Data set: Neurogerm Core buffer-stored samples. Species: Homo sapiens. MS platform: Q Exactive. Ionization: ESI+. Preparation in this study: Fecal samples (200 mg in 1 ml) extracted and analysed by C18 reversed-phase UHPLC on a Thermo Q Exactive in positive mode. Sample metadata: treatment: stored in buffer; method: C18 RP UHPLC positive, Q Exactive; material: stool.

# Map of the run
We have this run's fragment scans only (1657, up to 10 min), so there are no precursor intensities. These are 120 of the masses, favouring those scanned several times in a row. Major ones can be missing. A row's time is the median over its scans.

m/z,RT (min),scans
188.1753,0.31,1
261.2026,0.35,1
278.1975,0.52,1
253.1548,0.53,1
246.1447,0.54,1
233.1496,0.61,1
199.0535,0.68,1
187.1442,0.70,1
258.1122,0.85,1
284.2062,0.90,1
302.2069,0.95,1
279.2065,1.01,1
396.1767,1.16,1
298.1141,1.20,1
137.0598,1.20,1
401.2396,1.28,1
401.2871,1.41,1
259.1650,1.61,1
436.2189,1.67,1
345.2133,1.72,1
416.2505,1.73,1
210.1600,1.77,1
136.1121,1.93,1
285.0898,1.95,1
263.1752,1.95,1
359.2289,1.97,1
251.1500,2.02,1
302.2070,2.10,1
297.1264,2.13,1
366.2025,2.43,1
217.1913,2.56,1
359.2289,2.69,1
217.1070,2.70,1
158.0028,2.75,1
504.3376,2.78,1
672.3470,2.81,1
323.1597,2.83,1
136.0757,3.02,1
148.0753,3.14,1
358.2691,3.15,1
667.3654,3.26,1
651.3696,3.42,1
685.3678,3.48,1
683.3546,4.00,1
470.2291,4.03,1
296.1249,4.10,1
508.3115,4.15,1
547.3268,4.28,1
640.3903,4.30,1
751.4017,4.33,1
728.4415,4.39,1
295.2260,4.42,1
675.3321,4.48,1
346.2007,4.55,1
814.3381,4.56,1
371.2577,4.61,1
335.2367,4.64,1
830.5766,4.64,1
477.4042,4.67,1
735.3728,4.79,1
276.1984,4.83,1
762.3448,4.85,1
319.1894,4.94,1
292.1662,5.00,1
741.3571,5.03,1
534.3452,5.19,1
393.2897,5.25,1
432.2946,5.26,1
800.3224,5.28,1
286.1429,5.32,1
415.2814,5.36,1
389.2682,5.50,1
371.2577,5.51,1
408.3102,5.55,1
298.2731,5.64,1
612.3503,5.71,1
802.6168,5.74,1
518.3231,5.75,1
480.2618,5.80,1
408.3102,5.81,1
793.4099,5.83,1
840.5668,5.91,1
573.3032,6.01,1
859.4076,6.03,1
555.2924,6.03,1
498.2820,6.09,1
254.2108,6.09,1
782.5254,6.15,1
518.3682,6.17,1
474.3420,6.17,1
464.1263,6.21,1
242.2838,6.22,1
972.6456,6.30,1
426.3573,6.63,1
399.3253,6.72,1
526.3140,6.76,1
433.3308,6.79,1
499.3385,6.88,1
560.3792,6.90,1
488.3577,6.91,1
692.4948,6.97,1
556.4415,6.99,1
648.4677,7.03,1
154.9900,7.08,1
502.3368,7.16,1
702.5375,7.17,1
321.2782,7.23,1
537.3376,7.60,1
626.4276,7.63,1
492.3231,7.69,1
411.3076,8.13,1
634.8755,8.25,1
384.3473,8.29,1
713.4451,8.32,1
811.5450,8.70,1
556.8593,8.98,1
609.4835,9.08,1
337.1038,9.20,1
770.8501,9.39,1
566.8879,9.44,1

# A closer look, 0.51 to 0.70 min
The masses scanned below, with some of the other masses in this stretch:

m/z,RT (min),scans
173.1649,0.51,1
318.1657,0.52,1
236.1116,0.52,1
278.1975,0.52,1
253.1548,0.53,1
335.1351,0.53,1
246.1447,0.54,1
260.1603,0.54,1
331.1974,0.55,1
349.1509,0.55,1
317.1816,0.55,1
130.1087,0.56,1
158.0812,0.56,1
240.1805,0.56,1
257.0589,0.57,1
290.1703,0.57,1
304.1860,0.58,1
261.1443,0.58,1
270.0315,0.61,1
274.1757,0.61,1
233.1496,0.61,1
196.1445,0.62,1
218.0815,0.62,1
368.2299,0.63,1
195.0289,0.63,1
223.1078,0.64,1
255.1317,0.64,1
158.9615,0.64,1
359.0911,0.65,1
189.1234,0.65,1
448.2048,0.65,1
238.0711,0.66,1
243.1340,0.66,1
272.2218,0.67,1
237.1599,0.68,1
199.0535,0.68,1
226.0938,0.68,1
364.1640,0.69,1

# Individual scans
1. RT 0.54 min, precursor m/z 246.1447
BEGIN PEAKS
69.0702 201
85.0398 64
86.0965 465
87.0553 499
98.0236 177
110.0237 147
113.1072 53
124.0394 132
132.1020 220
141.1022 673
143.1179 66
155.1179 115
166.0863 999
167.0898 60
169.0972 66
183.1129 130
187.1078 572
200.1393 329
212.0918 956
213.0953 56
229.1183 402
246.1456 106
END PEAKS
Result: C10H20N3O4+; most likely C10H19N3O4 as [M+H]+. No structure assigned.
Peak assignments:
- 246.1456 = C10H20N3O4+ (precursor)
- 229.1183 = C10H17N2O4+
- 200.1393 = C9H18N3O2+
- 187.1078 = C8H15N2O3+
- 183.1129 = C9H15N2O2+
- 169.0972 = C8H13N2O2+
- 166.0863 = C9H12NO2+
- 155.1179 = C8H15N2O+
- 143.1179 = C7H15N2O+
- 141.1022 = C7H13N2O+
- 132.1020 = C6H14NO2+
- 124.0394 = C6H6NO2+
- 113.1072 = C6H13N2+
- 110.0237 = C5H4NO2+
- 98.0236 = C4H4NO2+
- 87.0553 = C3H7N2O+
- 86.0965 = C5H12N+
- 85.0398 = C3H5N2O+
- 69.0702 = C5H9+
Ranked candidates for C10H19N3O4 [M+H]+:
- Asparaginyl-Isoleucine, CCC(C)C(NC(=O)C(N)CC(N)=O)C(=O)O: 0.18
- Asn-Leu, CC(C)CC(NC(=O)C(N)CC(N)=O)C(=O)O: 0.04
- not listed: 0.78

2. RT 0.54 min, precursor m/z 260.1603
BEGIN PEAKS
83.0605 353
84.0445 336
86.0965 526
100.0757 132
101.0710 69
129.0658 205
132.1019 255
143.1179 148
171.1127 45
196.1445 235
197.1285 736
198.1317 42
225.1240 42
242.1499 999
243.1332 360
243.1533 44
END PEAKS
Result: C11H22N3O4+; most likely C11H21N3O4 as [M+H]+. No structure assigned.
Peak assignments:
- 243.1332 = C11H19N2O4+
- 242.1499 = C11H20N3O3+
- 225.1240 = C11H17N2O3+
- 197.1285 = C10H17N2O2+
- 196.1445 = C10H18N3O+
- 171.1127 = C8H15N2O2+
- 143.1179 = C7H15N2O+
- 132.1019 = C6H14NO2+
- 129.0658 = C5H9N2O2+
- 101.0710 = C4H9N2O+
- 100.0757 = C5H10NO+
- 86.0965 = C5H12N+
- 84.0445 = C4H6NO+
- 83.0605 = C4H7N2+
Ranked candidates for C11H21N3O4 [M+H]+:
- Gln-Ile, CCC(C)C(NC(=O)C(N)CCC(N)=O)C(=O)O: 0.10
- Gln-Leu, CC(C)CC(NC(=O)C(N)CCC(N)=O)C(=O)O: 0.06
- not listed: 0.84

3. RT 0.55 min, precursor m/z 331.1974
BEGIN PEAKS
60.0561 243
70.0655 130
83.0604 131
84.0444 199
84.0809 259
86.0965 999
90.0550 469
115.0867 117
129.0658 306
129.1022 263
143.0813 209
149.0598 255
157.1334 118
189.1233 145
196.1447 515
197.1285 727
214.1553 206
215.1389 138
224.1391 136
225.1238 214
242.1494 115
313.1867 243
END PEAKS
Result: C14H27N4O5+; most likely C14H26N4O5 as [M+H]+. No structure assigned.
Peak assignments:
- 313.1867 = C14H25N4O4+
- 242.1494 = C11H20N3O3+
- 225.1238 = C11H17N2O3+
- 224.1391 = C11H18N3O2+
- 215.1389 = C10H19N2O3+
- 214.1553 = C10H20N3O2+
- 197.1285 = C10H17N2O2+
- 196.1447 = C10H18N3O+
- 189.1233 = C8H17N2O3+
- 157.1334 = C8H17N2O+
- 149.0598 = C9H9O2+
- 143.0813 = C6H11N2O2+
- 129.1022 = C6H13N2O+
- 129.0658 = C5H9N2O2+
- 115.0867 = C5H11N2O+
- 90.0550 = C3H8NO2+
- 86.0965 = C5H12N+
- 84.0809 = C5H10N+
- 84.0444 = C4H6NO+
- 83.0604 = C4H7N2+
- 70.0655 = C4H8N+
Ranked candidates for C14H26N4O5 [M+H]+:
- Gln-Leu-Ala, CC(C)CC(NC(=O)C(N)CCC(N)=O)C(=O)NC(C)C(=O)O: 0.12
- Gln-Ile-Ala, CCC(C)C(NC(=O)C(N)CCC(N)=O)C(=O)NC(C)C(=O)O: 0.05
- not listed: 0.83

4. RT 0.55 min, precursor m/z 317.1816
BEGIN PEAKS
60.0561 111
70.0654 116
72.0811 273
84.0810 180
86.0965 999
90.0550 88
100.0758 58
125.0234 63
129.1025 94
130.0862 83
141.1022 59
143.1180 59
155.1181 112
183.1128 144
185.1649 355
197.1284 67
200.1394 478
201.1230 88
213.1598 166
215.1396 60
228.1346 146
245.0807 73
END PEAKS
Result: C13H25N4O5+; most likely C13H24N4O5 as [M+H]+. No structure assigned.
Peak assignments:
- 228.1346 = C10H18N3O3+
- 215.1396 = C10H19N2O3+
- 213.1598 = C11H21N2O2+
- 201.1230 = C9H17N2O3+
- 200.1394 = C9H18N3O2+
- 197.1284 = C10H17N2O2+
- 185.1649 = C10H21N2O+
- 183.1128 = C9H15N2O2+
- 155.1181 = C8H15N2O+
- 143.1180 = C7H15N2O+
- 141.1022 = C7H13N2O+
- 130.0862 = C6H12NO2+
- 129.1025 = C6H13N2O+
- 125.0234 = C6H5O3+
- 100.0758 = C5H10NO+
- 90.0550 = C3H8NO2+
- 86.0965 = C5H12N+
- 84.0810 = C5H10N+
- 72.0811 = C4H10N+
- 70.0654 = C4H8N+

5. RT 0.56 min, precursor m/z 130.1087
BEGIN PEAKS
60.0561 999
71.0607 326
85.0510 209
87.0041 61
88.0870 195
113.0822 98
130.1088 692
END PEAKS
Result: The ion is C4H12N5+.
Peak assignments:
- 130.1088 = C4H12N5+ (precursor)
- 113.0822 = C4H9N4+
- 88.0870 = C3H10N3+
- 71.0607 = C3H7N2+

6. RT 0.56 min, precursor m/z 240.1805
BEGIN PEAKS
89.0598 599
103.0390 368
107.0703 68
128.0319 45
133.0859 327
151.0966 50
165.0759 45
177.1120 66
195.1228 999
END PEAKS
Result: C10H26NO5+; most likely C10H22O5 as [M+NH4]+. No structure assigned.
Peak assignments:
- 195.1228 = C8H19O5+
- 177.1120 = C8H17O4+
- 151.0966 = C6H15O4+
- 107.0703 = C4H11O3+
- 103.0390 = C4H7O3+
- 89.0598 = C4H9O2+
Ranked candidates for C10H22O5 [M+NH4]+:
- 3,6,9,12-Tetraoxatetradecan-1-ol, CCOCCOCCOCCOCCO: 0.43
- not listed: 0.57

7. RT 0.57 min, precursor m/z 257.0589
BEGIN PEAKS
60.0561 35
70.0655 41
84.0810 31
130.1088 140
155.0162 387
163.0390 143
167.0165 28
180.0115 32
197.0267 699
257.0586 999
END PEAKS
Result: Level 4: C10H12N2O4S | [M+H]+.
Peak assignments:
- 257.0586 = C10H13N2O4S+ (precursor)
- 197.0267 = C9H9O3S+
- 180.0115 = C8H6NO2S+
- 167.0165 = C8H7O2S+
- 163.0390 = C9H7O3+
- 155.0162 = C7H7O2S+
- 84.0810 = C5H10N+
- 70.0655 = C4H8N+

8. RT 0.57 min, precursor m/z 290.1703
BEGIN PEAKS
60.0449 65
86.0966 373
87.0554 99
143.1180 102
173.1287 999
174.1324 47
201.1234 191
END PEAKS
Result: C12H24N3O5+; most likely C12H23N3O5 as [M+H]+. No structure assigned.
Peak assignments:
- 201.1234 = C9H17N2O3+
- 173.1287 = C8H17N2O2+
- 143.1180 = C7H15N2O+
- 87.0554 = C3H7N2O+
- 86.0966 = C5H12N+
- 60.0449 = C2H6NO+
Ranked candidates for C12H23N3O5 [M+H]+:
- Leu-Ser-Ala, CC(C)CC(N)C(=O)NC(CO)C(=O)NC(C)C(=O)O: 0.08
- Ser-Leu-Ala, CC(C)CC(NC(=O)C(N)CO)C(=O)NC(C)C(=O)O: 0.07
- Gly-Leu-Thr, CC(C)CC(NC(=O)CN)C(=O)NC(C(=O)O)C(C)O: 0.06
- not listed: 0.79

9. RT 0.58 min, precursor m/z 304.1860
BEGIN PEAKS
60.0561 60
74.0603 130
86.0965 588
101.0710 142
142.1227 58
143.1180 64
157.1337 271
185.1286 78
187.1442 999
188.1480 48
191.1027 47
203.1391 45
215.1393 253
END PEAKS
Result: C13H26N3O5+; most likely C13H25N3O5 as [M+H]+. No structure assigned. Likely class: Polypeptides.
Peak assignments:
- 215.1393 = C10H19N2O3+
- 203.1391 = C9H19N2O3+
- 191.1027 = C7H15N2O4+
- 187.1442 = C9H19N2O2+
- 185.1286 = C9H17N2O2+
- 157.1337 = C8H17N2O+
- 143.1180 = C7H15N2O+
- 142.1227 = C8H16NO+
- 101.0710 = C4H9N2O+
- 86.0965 = C5H12N+
- 74.0603 = C3H8NO+
Ranked candidates for C13H25N3O5 [M+H]+:
- Leu-Ala-Thr, CC(C)CC(N)C(=O)NC(C)C(=O)NC(C(=O)O)C(C)O: 0.11
- not listed: 0.89

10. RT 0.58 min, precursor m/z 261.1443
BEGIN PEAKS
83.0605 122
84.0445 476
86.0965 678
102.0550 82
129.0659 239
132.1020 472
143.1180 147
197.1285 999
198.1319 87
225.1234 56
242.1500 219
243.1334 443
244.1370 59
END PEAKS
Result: C11H21N2O5+; most likely C11H20N2O5 as [M+H]+. No structure assigned.
Peak assignments:
- 243.1334 = C11H19N2O4+
- 225.1234 = C11H17N2O3+
- 197.1285 = C10H17N2O2+
- 143.1180 = C7H15N2O+
- 132.1020 = C6H14NO2+
- 129.0659 = C5H9N2O2+
- 102.0550 = C4H8NO2+
- 86.0965 = C5H12N+
- 84.0445 = C4H6NO+
- 83.0605 = C4H7N2+
Ranked candidates for C11H20N2O5 [M+H]+:
- glutamylisoleucine, CCC(C)C(NC(=O)C(N)CCC(=O)O)C(=O)O: 0.43
- Glu-Leu, CC(C)CC(NC(=O)C(N)CCC(=O)O)C(=O)O: 0.03
- gamma-Glu-Ile, CCC(C)C(NC(=O)CCC(N)C(=O)O)C(=O)O: 0.03
- not listed: 0.51

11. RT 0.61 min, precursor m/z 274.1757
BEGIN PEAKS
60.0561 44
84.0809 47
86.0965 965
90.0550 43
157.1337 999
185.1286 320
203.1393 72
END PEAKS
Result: C12H24N3O4+; most likely C12H23N3O4 as [M+H]+. No structure assigned.
Peak assignments:
- 203.1393 = C9H19N2O3+
- 185.1286 = C9H17N2O2+
- 157.1337 = C8H17N2O+
- 90.0550 = C3H8NO2+
- 86.0965 = C5H12N+
- 84.0809 = C5H10N+
Ranked candidates for C12H23N3O4 [M+H]+:
- Ile-Ala-Ala, CCC(C)C(N)C(=O)NC(C)C(=O)NC(C)C(=O)O: 0.15
- Leu-Ala-Ala, CC(C)CC(N)C(=O)NC(C)C(=O)NC(C)C(=O)O: 0.11
- not listed: 0.74

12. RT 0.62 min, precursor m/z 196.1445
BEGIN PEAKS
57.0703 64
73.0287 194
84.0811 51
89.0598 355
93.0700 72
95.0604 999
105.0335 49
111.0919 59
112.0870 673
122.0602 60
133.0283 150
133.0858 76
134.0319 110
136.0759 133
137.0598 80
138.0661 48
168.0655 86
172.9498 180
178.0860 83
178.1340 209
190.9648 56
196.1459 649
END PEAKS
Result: C10H18N3O+; most likely C10H17N3O as [M+H]+. No structure assigned. Likely class: Fatty Acyls.
Peak assignments:
- 196.1459 = C10H18N3O+ (precursor)
- 178.1340 = C10H16N3+
- 138.0661 = C6H8N3O+
- 136.0759 = C8H10NO+
- 122.0602 = C7H8NO+
- 112.0870 = C5H10N3+
- 111.0919 = C6H11N2+
- 105.0335 = C7H5O+
- 95.0604 = C5H7N2+
- 93.0700 = C7H9+
- 84.0811 = C5H10N+
- 57.0703 = C4H9+

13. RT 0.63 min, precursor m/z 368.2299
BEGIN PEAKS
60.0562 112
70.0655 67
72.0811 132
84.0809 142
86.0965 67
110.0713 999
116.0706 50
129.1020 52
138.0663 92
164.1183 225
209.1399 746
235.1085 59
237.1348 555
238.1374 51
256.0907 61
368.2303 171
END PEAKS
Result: C17H30N5O4+; most likely C17H29N5O4 as [M+H]+. No structure assigned.
Peak assignments:
- 368.2303 = C17H30N5O4+ (precursor)
- 237.1348 = C11H17N4O2+
- 235.1085 = C12H15N2O3+
- 209.1399 = C10H17N4O+
- 164.1183 = C9H14N3+
- 138.0663 = C6H8N3O+
- 129.1020 = C6H13N2O+
- 116.0706 = C5H10NO2+
- 110.0713 = C5H8N3+
- 86.0965 = C5H12N+
- 84.0809 = C5H10N+
- 72.0811 = C4H10N+
- 70.0655 = C4H8N+
Ranked candidates for C17H29N5O4 [M+H]+:
- CCC(C)C(NC(=O)C(NC(=O)C(N)Cc1cnc[nH]1)C(C)C)C(=O)O: 0.17
- CC(C)CC(NC(=O)C(NC(=O)C(N)Cc1cnc[nH]1)C(C)C)C(=O)O: 0.06
- not listed: 0.77

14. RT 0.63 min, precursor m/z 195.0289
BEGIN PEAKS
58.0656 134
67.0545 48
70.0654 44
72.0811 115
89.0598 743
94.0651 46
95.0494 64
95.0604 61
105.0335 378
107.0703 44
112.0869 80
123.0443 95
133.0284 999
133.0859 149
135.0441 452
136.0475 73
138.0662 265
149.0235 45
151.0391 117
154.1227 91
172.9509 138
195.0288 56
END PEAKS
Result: Mass differences fit CO2 to 151.0391. Small ions: 123.0443 C7H7O2+.

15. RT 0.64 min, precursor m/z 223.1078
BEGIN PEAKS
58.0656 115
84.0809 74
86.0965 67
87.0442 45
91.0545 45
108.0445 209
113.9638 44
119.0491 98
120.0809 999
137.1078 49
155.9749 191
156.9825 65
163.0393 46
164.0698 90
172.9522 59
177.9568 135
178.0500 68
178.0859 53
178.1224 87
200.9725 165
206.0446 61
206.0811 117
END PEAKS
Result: C11H15N2O3+; most likely C11H14N2O3 as [M+H]+. No structure assigned.
Peak assignments:
- 206.0811 = C11H12NO3+
- 178.0859 = C10H12NO2+
- 178.0500 = C9H8NO3+
- 164.0698 = C9H10NO2+
- 163.0393 = C9H7O3+
- 137.1078 = C8H13N2+
- 120.0809 = C8H10N+
- 119.0491 = C8H7O+
- 108.0445 = C6H6NO+
- 91.0545 = C7H7+
- 87.0442 = C4H7O2+
- 86.0965 = C5H12N+
- 84.0809 = C5H10N+
- 58.0656 = C3H8N+
Ranked candidates for C11H14N2O3 [M+H]+:
- Glycyl-phenylalanine, NCC(=O)NC(Cc1ccccc1)C(=O)O: 0.10
- not listed: 0.90

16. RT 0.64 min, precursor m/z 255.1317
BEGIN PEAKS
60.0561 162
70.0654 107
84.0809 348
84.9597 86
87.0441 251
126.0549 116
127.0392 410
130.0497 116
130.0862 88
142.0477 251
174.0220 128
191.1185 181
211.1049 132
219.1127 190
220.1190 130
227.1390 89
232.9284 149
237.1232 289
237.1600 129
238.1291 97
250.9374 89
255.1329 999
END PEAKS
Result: C10H20N2NaO4+; most likely C10H20N2O4 as [M+Na]+. No structure assigned. Likely class: Carboxylic acids and derivatives. This ion alone may not settle the call.
Peak assignments:
- 255.1329 = C10H20N2NaO4+ (precursor)
- 211.1049 = C8H16N2NaO3+
- 142.0477 = C4H9NNaO3+
- 130.0862 = C6H12NO2+
- 130.0497 = C5H8NO3+
- 127.0392 = C6H7O3+
- 126.0549 = C6H8NO2+
- 87.0441 = C4H7O2+
- 84.0809 = C5H10N+
- 70.0654 = C4H8N+

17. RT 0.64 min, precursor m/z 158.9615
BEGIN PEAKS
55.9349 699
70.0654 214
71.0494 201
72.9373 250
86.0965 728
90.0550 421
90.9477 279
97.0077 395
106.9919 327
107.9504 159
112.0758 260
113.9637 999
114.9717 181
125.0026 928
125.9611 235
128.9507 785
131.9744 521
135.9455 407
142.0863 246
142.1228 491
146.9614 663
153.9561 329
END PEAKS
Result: Reads as salt cluster ion.

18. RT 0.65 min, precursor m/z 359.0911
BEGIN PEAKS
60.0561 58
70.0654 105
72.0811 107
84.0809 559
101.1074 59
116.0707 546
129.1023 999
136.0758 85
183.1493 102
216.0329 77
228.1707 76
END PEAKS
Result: Candidate ion formulas, none certain: C14H19N2O7S+ 0.29. Small ions: 136.0758 C8H10NO+, 129.1023 C6H13N2O+, 116.0707 C5H10NO2+, 101.1074 C5H13N2+, 84.0809 C5H10N+, 72.0811 C4H10N+, 70.0654 C4H8N+.

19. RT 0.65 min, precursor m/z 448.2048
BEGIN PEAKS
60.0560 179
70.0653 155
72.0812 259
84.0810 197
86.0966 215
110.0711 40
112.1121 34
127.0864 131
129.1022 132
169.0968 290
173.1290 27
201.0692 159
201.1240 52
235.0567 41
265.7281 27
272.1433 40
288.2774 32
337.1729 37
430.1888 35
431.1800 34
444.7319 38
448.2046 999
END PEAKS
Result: Candidate ion formulas, none certain: C26H30N3O2S+ 0.49. Mass differences fit NH3 to 431.1800. Small ions: 129.1022 C6H13N2O+, 127.0864 C6H11N2O+, 112.1121 C7H14N+, 110.0711 C5H8N3+, 86.0966 C5H12N+, 84.0810 C5H10N+, 72.0812 C4H10N+, 70.0653 C4H8N+.

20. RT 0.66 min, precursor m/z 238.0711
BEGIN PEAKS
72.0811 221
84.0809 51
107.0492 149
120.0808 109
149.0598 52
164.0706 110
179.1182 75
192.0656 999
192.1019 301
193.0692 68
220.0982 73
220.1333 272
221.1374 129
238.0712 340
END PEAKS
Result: C11H12NO5+; most likely C11H11NO5 as [M+H]+. No structure assigned.
Peak assignments:
- 238.0712 = C11H12NO5+ (precursor)
- 192.0656 = C10H10NO3+
- 164.0706 = C9H10NO2+
- 149.0598 = C9H9O2+
- 120.0808 = C8H10N+
- 107.0492 = C7H7O+

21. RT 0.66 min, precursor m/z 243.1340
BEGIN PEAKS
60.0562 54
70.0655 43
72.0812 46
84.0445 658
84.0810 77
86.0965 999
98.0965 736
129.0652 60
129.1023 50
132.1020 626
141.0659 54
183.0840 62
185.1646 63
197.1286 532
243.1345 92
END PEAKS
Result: Comes out with scan 10, and the two masses fit one molecule, C11H20N2O5, as [M+H]+ there and [M+H-H2O]+ here. The ion is then C11H19N2O4+.
Peak assignments:
- 243.1345 = C11H19N2O4+ (precursor)
- 197.1286 = C10H17N2O2+
- 132.1020 = C6H14NO2+
- 98.0965 = C6H12N+
- 86.0965 = C5H12N+
- 84.0810 = C5H10N+
- 84.0445 = C4H6NO+
- 72.0812 = C4H10N+
- 70.0655 = C4H8N+

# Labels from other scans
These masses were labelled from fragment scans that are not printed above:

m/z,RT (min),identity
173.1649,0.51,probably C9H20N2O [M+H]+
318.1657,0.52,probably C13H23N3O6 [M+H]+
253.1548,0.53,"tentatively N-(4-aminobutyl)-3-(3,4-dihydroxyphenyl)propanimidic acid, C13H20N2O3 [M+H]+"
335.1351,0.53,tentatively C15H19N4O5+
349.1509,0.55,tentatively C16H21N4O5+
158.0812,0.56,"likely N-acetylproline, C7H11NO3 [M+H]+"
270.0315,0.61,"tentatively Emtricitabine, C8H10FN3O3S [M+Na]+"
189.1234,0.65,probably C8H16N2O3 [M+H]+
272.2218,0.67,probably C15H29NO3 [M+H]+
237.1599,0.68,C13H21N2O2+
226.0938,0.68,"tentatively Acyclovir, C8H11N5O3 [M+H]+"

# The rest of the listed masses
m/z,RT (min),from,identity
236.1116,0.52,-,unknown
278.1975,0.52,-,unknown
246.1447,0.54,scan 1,probably C10H19N3O4 [M+H]+
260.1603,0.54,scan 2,probably C11H21N3O4 [M+H]+
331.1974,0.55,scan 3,probably C14H26N4O5 [M+H]+
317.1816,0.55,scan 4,probably C13H24N4O5 [M+H]+
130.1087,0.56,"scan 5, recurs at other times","C4H12N5+ (perhaps background, or a peak's tail)"
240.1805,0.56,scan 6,probably C10H22O5 [M+NH4]+
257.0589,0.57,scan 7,probably C10H12N2O4S [M+H]+
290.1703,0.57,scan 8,probably C12H23N3O5 [M+H]+
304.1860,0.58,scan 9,probably C13H25N3O5 [M+H]+
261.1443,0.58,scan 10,probably C11H20N2O5 [M+H]+
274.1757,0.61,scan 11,probably C12H23N3O4 [M+H]+
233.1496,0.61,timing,probably [M+H]+ of the molecule that gives 255.1317 (C10H20N2O4)
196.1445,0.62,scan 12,probably C10H17N3O [M+H]+
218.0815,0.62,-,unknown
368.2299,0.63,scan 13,probably C17H29N5O4 [M+H]+
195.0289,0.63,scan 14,unknown
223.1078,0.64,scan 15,probably C11H14N2O3 [M+H]+
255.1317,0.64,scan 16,probably C10H20N2O4 [M+Na]+
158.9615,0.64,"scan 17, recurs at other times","probably a salt cluster ion (perhaps background, or a peak's tail)"
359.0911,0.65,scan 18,unknown
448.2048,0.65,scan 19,unknown
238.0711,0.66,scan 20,probably C11H11NO5 [M+H]+
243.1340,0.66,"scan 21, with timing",probably [M+H-H2O]+ of the molecule that gives 261.1443 (C11H20N2O5)
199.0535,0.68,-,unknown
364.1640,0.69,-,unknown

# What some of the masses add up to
- At 0.58 min, 2 masses probably come from one molecule, C11H20N2O5: 261.1443 [M+H]+ and 243.1340 [M+H-H2O]+.
- At 0.64 min, 2 masses probably come from one molecule, C10H20N2O4: 255.1317 [M+Na]+ and 233.1496 [M+H]+.